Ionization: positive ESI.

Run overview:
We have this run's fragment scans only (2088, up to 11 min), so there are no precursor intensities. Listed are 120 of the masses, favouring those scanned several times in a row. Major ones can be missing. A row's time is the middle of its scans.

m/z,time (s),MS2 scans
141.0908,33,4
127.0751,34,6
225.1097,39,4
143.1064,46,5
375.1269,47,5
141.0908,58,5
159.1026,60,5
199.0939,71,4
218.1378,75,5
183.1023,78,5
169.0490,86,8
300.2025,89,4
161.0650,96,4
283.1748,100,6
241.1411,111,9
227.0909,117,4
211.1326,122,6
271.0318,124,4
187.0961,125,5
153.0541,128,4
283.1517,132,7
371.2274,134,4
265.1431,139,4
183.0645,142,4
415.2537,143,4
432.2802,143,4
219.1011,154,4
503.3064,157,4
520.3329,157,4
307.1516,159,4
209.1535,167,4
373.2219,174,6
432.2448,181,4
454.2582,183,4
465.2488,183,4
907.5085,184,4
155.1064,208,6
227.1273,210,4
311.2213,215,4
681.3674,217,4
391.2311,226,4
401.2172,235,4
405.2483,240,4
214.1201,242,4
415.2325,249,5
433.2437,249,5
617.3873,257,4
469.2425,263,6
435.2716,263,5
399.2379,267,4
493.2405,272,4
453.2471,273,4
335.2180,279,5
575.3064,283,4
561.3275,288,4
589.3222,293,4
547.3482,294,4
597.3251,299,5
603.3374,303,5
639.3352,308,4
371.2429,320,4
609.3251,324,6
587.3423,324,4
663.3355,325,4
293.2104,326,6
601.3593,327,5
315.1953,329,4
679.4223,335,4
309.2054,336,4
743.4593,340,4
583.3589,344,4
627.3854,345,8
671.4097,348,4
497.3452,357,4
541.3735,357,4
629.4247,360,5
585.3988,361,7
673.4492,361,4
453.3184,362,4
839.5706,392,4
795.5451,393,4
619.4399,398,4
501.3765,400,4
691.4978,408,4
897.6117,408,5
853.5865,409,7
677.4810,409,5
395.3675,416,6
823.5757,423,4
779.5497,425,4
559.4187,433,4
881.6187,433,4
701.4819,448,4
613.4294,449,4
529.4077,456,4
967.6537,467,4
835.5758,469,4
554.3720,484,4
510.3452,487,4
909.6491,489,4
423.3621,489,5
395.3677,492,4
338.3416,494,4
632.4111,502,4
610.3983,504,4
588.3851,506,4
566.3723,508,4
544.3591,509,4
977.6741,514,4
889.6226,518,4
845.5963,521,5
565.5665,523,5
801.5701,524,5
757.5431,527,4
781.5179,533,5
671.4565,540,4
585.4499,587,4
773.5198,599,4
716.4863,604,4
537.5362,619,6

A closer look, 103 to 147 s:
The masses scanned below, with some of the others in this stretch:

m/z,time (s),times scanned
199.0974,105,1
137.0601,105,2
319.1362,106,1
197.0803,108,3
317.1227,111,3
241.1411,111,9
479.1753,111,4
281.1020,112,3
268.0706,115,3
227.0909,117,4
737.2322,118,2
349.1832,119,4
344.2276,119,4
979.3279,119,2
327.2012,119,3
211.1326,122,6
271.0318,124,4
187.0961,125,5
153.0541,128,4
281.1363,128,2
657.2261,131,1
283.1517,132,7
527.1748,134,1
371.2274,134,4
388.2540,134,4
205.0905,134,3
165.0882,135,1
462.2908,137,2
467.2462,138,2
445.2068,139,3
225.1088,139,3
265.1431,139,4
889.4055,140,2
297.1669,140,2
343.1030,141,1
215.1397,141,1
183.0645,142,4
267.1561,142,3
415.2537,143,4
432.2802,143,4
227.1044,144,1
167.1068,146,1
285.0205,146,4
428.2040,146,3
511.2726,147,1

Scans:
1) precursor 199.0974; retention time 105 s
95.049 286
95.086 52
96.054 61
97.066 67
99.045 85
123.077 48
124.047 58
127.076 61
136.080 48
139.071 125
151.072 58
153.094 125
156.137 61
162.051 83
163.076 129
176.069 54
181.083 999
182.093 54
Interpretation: Ion formula C10H15O4+; adduct and structure open. A better scan would help confirm this.

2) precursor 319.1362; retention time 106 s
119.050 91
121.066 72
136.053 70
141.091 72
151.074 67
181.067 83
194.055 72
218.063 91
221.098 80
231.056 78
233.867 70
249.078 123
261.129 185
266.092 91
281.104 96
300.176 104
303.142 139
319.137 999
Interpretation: Tentative composition C12H24NaO8+. A better scan would help confirm this.

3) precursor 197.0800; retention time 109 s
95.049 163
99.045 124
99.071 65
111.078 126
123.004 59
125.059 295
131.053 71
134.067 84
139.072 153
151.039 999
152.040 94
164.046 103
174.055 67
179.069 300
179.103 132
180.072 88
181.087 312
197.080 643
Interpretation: Ion C10H13O4+, likely [M+H]+ of C10H12O4; structure open. A better scan would help confirm this.
Peak formulas, by exact mass: 95.049 C6H7O+; 99.045 C5H7O2+ (C5H6O2 lost); 125.059 C7H9O2+ (C3H4O2 lost); 151.039 C8H7O3+ (C2H6O lost); 164.046 C9H8O3+•; 179.069 C10H11O3+ (H2O lost); 197.080 C10H13O4+ precursor

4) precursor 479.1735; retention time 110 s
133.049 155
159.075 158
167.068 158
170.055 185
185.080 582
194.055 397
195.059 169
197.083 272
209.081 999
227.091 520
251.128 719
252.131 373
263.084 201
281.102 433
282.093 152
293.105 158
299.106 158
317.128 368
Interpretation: Ion C20H31O13+, likely [M+H]+ of C20H30O13; structure open. A better scan would help confirm this.
Peak formulas, by exact mass: 133.049 C5H9O4+; 185.080 C9H13O4+; 209.081 C11H13O4+; 227.091 C11H15O5+; 251.128 C14H19O4+; 281.102 C14H17O6+
Structure candidates for C20H30O13 [M+H]+, most likely first: Kelampayoside A, COc1cc(OC2OC(COC3OCC(O)(CO)C3O)C(O)C(O)C2O)cc(OC)c1OC (12%); COc1cc(OC2OC(COC3OCC(O)C(O)C3O)C(O)C(O)C2O)cc(OC)c1OC (5%); not listed (83%)

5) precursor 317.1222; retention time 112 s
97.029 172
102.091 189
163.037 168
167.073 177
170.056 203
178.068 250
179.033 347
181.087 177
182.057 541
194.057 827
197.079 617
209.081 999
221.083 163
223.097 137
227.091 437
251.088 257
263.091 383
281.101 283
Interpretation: Ion formula C14H21O8+; adduct and structure open. A better scan would help confirm this.
Peak formulas, by exact mass: 97.029 C5H5O2+; 182.057 C9H10O4+•; 194.057 C10H10O4+•; 209.081 C11H13O4+; 223.097 C12H15O4+ (C2H6O4 lost); 227.091 C11H15O5+ (C3H6O3 lost); 263.091 C14H15O5+ (3 H2O lost); 281.101 C14H17O6+ (2 H2O lost)

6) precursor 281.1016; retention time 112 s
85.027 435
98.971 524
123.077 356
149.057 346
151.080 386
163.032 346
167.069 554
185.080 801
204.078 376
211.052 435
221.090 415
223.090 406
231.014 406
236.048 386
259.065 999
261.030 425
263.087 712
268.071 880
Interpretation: Tentative composition C14H17O6+. A better scan would help confirm this. Some main peaks are unassigned, so the spectrum may be mixed.

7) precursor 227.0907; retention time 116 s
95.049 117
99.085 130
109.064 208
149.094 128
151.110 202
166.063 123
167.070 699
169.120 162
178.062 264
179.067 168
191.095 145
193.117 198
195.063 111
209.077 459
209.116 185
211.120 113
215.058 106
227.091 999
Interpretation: Tentative composition C11H15O5+.

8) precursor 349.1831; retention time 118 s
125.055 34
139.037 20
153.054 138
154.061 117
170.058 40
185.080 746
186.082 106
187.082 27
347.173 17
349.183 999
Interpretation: [M+Na]+ of C14H30O8; probably heptaethylene glycol, OCCOCCOCCOCCOCCOCCOCCO or a near isomer. Another ion of the same compound would help confirm this.
Peak formulas, by exact mass: 153.054 C8H9O3+; 185.080 C9H13O4+; 349.183 C14H30NaO8+ precursor

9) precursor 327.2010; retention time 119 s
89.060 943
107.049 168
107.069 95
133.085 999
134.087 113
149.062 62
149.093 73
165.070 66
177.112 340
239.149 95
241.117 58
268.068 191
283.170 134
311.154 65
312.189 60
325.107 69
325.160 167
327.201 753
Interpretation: Elutes with scan 8, and the two masses fit one molecule, C14H30O8, as [M+Na]+ there and [M+H]+ here. Tentatively heptaethylene glycol, OCCOCCOCCOCCOCCOCCOCCO (C14H30O8, [M+H]+). A better scan would help confirm this.
Peak formulas, by exact mass: 89.060 C4H9O2+; 107.049 C7H7O+; 133.085 C6H13O3+; 177.112 C8H17O4+; 239.149 C10H23O6+ (C4H8O2 lost); 327.201 C14H31O8+ precursor
Structure candidates for C14H30O8 [M+H]+, most likely first: heptaethylene glycol, OCCOCCOCCOCCOCCOCCOCCO (54%); not listed (46%)

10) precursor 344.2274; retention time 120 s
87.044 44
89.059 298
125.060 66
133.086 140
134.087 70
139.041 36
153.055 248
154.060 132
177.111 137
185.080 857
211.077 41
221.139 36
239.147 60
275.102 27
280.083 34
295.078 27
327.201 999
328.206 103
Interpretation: Elutes with scan 8, and together they fit one molecule, C14H30O8, as [M+Na]+ there and [M+NH4]+ here. Likely heptaethylene glycol, OCCOCCOCCOCCOCCOCCOCCO (C14H30O8, [M+NH4]+).
Peak formulas, by exact mass: 87.044 C4H7O2+; 89.059 C4H9O2+; 125.060 C7H9O2+; 133.086 C6H13O3+; 153.055 C8H9O3+; 177.111 C8H17O4+; 185.080 C9H13O4+; 327.201 C14H31O8+ (NH3 lost)
Structure candidates for C14H30O8 [M+NH4]+, most likely first: heptaethylene glycol, OCCOCCOCCOCCOCCOCCOCCO (88%); not listed (12%)

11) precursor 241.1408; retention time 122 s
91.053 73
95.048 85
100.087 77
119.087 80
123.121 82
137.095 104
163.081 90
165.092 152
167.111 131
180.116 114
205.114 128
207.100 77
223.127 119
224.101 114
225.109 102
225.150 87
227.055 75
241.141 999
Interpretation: Tentative composition C11H22NaO4+. A better scan would help confirm this.

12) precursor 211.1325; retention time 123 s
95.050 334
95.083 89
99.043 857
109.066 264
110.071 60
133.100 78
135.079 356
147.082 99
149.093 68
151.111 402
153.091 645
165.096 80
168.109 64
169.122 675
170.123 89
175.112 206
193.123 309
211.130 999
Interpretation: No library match. Formula candidates: C12H19O3+, score 0.94. Assuming C12H19O3+: assigned ions: 175.112 C12H15O+, 169.122 C10H17O2+, 153.091 C9H13O2+, 151.111 C10H15O+, 135.079 C9H11O+, 99.043 C5H7O2+, 95.050 C6H7O+. Precursor loses 2 H2O to 175.112, C2H2O to 169.122, C2H4O2 to 151.111.

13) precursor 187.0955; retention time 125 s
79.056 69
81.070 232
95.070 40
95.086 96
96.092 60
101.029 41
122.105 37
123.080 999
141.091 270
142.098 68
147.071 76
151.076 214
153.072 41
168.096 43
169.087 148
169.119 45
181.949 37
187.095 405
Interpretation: Ion C9H15O4+, likely [M+H]+ of C9H14O4; structure open. A better scan would help confirm this.
Peak formulas, by exact mass: 81.070 C6H9+; 95.086 C7H11+ (C2H4O4 lost); 123.080 C8H11O+ (CH2O2 + H2O lost); 141.091 C8H13O2+ (CH2O2 lost); 187.095 C9H15O4+ precursor

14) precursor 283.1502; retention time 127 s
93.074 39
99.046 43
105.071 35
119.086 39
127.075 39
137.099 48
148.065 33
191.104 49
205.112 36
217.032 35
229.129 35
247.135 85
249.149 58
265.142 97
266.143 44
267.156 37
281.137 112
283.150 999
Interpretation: Tentative composition C13H24NaO5+. A better scan would help confirm this.

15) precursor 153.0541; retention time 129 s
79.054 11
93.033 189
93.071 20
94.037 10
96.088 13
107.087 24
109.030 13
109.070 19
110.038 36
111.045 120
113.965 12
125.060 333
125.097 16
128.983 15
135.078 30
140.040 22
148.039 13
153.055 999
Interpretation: Ion C8H9O3+, likely [M+H]+ of C8H8O3; structure open. A better scan would help confirm this.
Peak formulas, by exact mass: 93.033 C6H5O+ (C2H4O2 lost); 111.045 C6H7O2+ (C2H2O lost); 125.060 C7H9O2+ (CO lost); 153.055 C8H9O3+ precursor
Structure candidates for C8H8O3 [M+H]+, most likely first: 2-Methoxy-5-methyl-1,4-benzoquinone, COC1=CC(=O)C(C)=CC1=O (17%); 4-methoxy-3-methyl-5-methylidenecyclopent-3-ene-1,2-dione, C=C1C(=O)C(=O)C(C)=C1OC (11%); 4-methoxy-5-methylcyclohexa-3,5-diene-1,2-dione, COC1=CC(=O)C(=O)C=C1C (11%); 3-Hydroxyphenylacetic acid, O=C(O)Cc1cccc(O)c1 (7%); not listed (54%)

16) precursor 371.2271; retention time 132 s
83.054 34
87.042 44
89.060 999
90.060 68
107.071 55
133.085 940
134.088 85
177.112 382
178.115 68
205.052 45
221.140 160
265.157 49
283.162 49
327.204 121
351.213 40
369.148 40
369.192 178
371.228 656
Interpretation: Ion formula C16H35O9+; adduct and structure open. A better scan would help confirm this.
Peak formulas, by exact mass: 89.060 C4H9O2+; 107.071 C4H11O3+; 133.085 C6H13O3+; 177.112 C8H17O4+; 371.228 C16H35O9+ precursor

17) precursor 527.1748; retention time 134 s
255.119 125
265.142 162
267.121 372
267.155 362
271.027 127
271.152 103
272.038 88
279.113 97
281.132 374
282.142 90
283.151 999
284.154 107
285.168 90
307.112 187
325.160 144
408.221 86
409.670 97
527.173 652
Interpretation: Tentative composition C22H32NaO13+. A better scan would help confirm this.
Peak formulas, by exact mass: 255.119 C11H20NaO5+; 267.121 C12H20NaO5+; 267.155 C13H24NaO4+; 271.152 C12H24NaO5+; 281.132 C22H17+; 283.151 C13H24NaO5+; 285.168 C15H25O5+; 325.160 C15H26NaO6+; 527.173 C22H32NaO13+ precursor

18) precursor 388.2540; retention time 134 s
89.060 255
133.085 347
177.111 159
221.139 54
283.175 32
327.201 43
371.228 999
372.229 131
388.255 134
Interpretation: Octaethylene glycol, OCCOCCOCCOCCOCCOCCOCCOCCO; C16H34O9, [M+NH4]+. No standard was run.
Peak formulas, by exact mass: 89.060 C4H9O2+; 133.085 C6H13O3+; 177.111 C8H17O4+; 327.201 C14H31O8+ (C2H7NO lost); 371.228 C16H35O9+ (NH3 lost); 388.255 C16H38NO9+ precursor
Structure candidates for C16H34O9 [M+NH4]+, most likely first: Octaethylene glycol, OCCOCCOCCOCCOCCOCCOCCOCCO (91%); not listed (9%)

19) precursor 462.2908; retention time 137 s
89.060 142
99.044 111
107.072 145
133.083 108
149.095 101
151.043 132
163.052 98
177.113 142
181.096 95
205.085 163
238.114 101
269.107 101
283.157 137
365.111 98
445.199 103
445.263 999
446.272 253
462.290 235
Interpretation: Ion C19H44NO11+, likely [M+NH4]+ of C19H40O11; structure open. A better scan would help confirm this.
Peak formulas, by exact mass: 89.060 C4H9O2+; 99.044 C5H7O2+; 149.095 C10H13O+; 205.085 C12H13O3+; 445.263 C19H41O11+ (NH3 lost); 462.290 C19H44NO11+ precursor

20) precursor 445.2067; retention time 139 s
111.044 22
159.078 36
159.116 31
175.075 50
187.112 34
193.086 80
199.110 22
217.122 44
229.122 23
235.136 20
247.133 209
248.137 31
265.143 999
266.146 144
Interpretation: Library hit: CC(C=CC1(O)C2(C)COC1(C)CC(OC1OC(CO)C(O)C(O)C1O)C2)=CC(=O)O; C21H32O10; [M+H]+. A positional isomer or stereoisomer could give the same spectrum.
Peak formulas, by exact mass: 111.044 C6H7O2+; 187.112 C13H15O+; 193.086 C11H13O3+; 217.122 C14H17O2+; 229.122 C15H17O2+; 247.133 C15H19O3+; 265.143 C15H21O4+

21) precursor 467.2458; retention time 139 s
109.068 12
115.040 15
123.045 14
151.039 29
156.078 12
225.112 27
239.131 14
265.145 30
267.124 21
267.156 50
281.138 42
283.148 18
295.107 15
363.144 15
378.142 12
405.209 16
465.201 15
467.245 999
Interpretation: Elutes with scan 19, and together they fit one molecule, C19H40O11, as [M+NH4]+ there and [M+Na]+ here. That would make the ion C19H40NaO11+.

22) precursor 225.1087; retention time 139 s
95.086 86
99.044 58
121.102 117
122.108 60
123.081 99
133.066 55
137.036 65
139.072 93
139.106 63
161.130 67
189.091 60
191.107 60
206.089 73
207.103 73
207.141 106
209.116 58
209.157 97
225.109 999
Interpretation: Tentative composition C10H18NaO4+. A better scan would help confirm this.

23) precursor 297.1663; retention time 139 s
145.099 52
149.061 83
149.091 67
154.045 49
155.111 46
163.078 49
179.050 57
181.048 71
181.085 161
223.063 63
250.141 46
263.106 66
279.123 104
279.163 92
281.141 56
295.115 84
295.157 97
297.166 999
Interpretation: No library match. No confident formula. By mass alone: 149.091 C5H13N2O3+.

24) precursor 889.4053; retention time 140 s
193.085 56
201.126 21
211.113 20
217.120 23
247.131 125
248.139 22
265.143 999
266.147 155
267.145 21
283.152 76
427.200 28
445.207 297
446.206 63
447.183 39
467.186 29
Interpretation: Comes out with scan 20, and the two masses fit one molecule, C21H32O10, as [M+H]+ there and [2M+H]+ here. The ion is then C42H65O20+.
Peak formulas, by exact mass: 193.085 C11H13O3+; 265.143 C15H21O4+; 283.152 C15H23O5+; 445.207 C21H33O10+

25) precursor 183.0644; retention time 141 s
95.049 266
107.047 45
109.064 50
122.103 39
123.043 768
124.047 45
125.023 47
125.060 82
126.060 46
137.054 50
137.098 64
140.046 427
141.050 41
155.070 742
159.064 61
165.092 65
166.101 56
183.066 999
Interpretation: Tentatively Syringaldehyde, COc1cc(C=O)cc(OC)c1O (C9H10O4, [M+H]+). A better scan would help confirm this.
Peak formulas, by exact mass: 95.049 C6H7O+ (C3H4O3 lost); 109.064 C7H9O+ (C2H2O3 lost); 123.043 C7H7O2+ (C2H4O2 lost); 125.023 C6H5O3+ (C3H6O lost); 125.060 C7H9O2+ (C2H2O2 lost); 140.046 C7H8O3+•; 155.070 C8H11O3+ (CO lost); 183.066 C9H11O4+ precursor
Structure candidates for C9H10O4 [M+H]+, most likely first: Syringaldehyde, COc1cc(C=O)cc(OC)c1O (61%); not listed (39%)

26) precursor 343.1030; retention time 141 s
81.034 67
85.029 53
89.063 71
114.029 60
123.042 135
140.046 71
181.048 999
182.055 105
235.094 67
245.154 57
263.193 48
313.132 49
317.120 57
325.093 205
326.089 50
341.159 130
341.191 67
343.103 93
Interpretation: Ion C15H19O9+, likely [M+H]+ of C15H18O9; structure open.
Peak formulas, by exact mass: 81.034 C5H5O+; 85.029 C4H5O2+; 181.048 C9H9O4+; 343.103 C15H19O9+ precursor

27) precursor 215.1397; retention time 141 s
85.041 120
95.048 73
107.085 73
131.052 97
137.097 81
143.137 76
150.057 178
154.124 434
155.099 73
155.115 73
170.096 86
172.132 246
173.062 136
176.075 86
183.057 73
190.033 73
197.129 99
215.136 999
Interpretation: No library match. No confident formula. Precursor loses H2O to 197.129. By mass alone: 170.096 C12H12N+.

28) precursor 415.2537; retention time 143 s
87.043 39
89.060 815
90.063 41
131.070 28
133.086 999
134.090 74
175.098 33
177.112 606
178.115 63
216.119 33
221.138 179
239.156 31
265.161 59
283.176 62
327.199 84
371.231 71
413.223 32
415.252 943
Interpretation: Level 2: Nonaethylene glycol | C18H38O10 | [M+H]+ | OCCOCCOCCOCCOCCOCCOCCOCCOCCO.
Peak formulas, by exact mass: 87.043 C4H7O2+; 89.060 C4H9O2+; 131.070 C6H11O3+; 133.086 C6H13O3+; 177.112 C8H17O4+; 221.138 C10H21O5+; 327.199 C14H31O8+ (C4H8O2 lost); 415.252 C18H39O10+ precursor

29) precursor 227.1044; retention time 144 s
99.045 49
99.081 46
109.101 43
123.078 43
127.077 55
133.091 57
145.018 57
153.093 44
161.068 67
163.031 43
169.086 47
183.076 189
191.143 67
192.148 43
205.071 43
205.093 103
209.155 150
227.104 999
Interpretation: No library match. No confident formula. By mass alone: 169.086 C9H13O3+, 109.101 C8H13+.

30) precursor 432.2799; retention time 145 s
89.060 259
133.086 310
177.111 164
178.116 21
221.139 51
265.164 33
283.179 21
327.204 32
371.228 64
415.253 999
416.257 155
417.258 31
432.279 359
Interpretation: Comes out with scan 28, and the two masses fit one molecule, C18H38O10, as [M+H]+ there and [M+NH4]+ here. Likely Nonaethylene glycol, OCCOCCOCCOCCOCCOCCOCCOCCOCCO (C18H38O10, [M+NH4]+). Likely class: Organooxygen compounds.
Peak formulas, by exact mass: 89.060 C4H9O2+; 133.086 C6H13O3+; 177.111 C8H17O4+; 221.139 C10H21O5+; 371.228 C16H35O9+ (C2H7NO lost); 415.253 C18H39O10+ (NH3 lost); 432.279 C18H42NO10+ precursor
Structure candidates for C18H38O10 [M+NH4]+, most likely first: Nonaethylene glycol, OCCOCCOCCOCCOCCOCCOCCOCCOCCO (87%); not listed (13%)

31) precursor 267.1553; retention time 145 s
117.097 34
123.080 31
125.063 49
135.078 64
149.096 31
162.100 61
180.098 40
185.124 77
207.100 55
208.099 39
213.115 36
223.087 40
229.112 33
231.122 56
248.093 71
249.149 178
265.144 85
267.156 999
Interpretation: Tentative composition C13H24NaO4+. A better scan would help confirm this.

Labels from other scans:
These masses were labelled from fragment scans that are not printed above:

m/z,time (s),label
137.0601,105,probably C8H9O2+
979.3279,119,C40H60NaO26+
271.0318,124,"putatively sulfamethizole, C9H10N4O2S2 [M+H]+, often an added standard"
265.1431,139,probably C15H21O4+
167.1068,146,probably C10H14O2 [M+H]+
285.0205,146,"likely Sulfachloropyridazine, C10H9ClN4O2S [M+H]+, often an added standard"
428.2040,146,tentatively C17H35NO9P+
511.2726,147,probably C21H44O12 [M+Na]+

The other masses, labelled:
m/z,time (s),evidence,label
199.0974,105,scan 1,probably C10H15O4+
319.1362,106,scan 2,tentatively C12H24NaO8+
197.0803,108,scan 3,probably C10H12O4 [M+H]+
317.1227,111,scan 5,probably C14H21O8+
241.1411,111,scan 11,tentatively C11H22NaO4+
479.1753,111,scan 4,probably C20H30O13 [M+H]+
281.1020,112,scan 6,tentatively C14H17O6+ (the spectrum may be mixed)
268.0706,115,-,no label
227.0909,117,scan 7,tentatively C11H15O5+
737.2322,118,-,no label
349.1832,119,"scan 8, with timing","probably [M+Na]+ of the molecule that gives 344.2276 (likely heptaethylene glycol), usually a lab contaminant"
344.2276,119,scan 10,"likely heptaethylene glycol, C14H30O8 [M+NH4]+, usually a lab contaminant"
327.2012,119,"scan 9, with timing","probably [M+H]+ of the molecule that gives 344.2276 (likely heptaethylene glycol), usually a lab contaminant"
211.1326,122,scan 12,no label
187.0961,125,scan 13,probably C9H14O4 [M+H]+
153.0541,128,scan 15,probably C8H8O3 [M+H]+
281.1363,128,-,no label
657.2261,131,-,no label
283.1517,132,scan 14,tentatively C13H24NaO5+
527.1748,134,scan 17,tentatively C22H32NaO13+
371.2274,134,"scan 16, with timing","probably [M+H]+ of the molecule that gives 388.2540 (Octaethylene glycol), usually a lab contaminant"
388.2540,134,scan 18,"Octaethylene glycol, C16H34O9 [M+NH4]+, usually a lab contaminant"
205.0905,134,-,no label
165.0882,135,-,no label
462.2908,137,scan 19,probably C19H40O11 [M+NH4]+
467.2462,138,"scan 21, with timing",probably [M+Na]+ of the molecule that gives 462.2908 (C19H40O11)
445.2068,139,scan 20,"putatively CC(C=CC1(O)C2(C)COC1(C)CC(OC1OC(CO)C(O)C(O)C1O)C2)=CC(=O)O or an isomer, C21H32O10 [M+H]+"
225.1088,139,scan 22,tentatively C10H18NaO4+
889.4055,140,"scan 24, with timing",probably [2M+H]+ of the molecule that gives 445.2068 (C21H32O10)
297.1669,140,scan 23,no label
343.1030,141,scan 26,probably C15H18O9 [M+H]+
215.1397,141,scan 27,no label
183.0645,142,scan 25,"tentatively Syringaldehyde, C9H10O4 [M+H]+"
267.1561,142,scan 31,tentatively C13H24NaO4+
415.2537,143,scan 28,"putatively Nonaethylene glycol, C18H38O10 [M+H]+, usually a lab contaminant"
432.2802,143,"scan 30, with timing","probably [M+NH4]+ of the molecule that gives 415.2537 (putatively Nonaethylene glycol), usually a lab contaminant"
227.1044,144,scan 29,no label

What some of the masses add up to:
- At 119 s, 3 masses probably come from one molecule, likely heptaethylene glycol (C14H30O8), usually a lab contaminant: 344.2276 [M+NH4]+, 327.2012 [M+H]+ and 349.1832 [M+Na]+.
- At 134 s, 2 masses probably come from one molecule, Octaethylene glycol (C16H34O9), usually a lab contaminant: 388.2540 [M+NH4]+ and 371.2274 [M+H]+.
- At 137 s, 2 masses probably come from one molecule, C19H40O11: 462.2908 [M+NH4]+ and 467.2462 [M+Na]+.
- At 139 s, 2 masses probably come from one molecule, putatively CC(C=CC1(O)C2(C)COC1(C)CC(OC1OC(CO)C(O)C(O)C1O)C2)=CC(=O)O or an isomer (C21H32O10): 445.2068 [M+H]+ and 889.4055 [2M+H]+.
- At 143 s, 2 masses probably come from one molecule, putatively Nonaethylene glycol (C18H38O10), usually a lab contaminant: 415.2537 [M+H]+ and 432.2802 [M+NH4]+.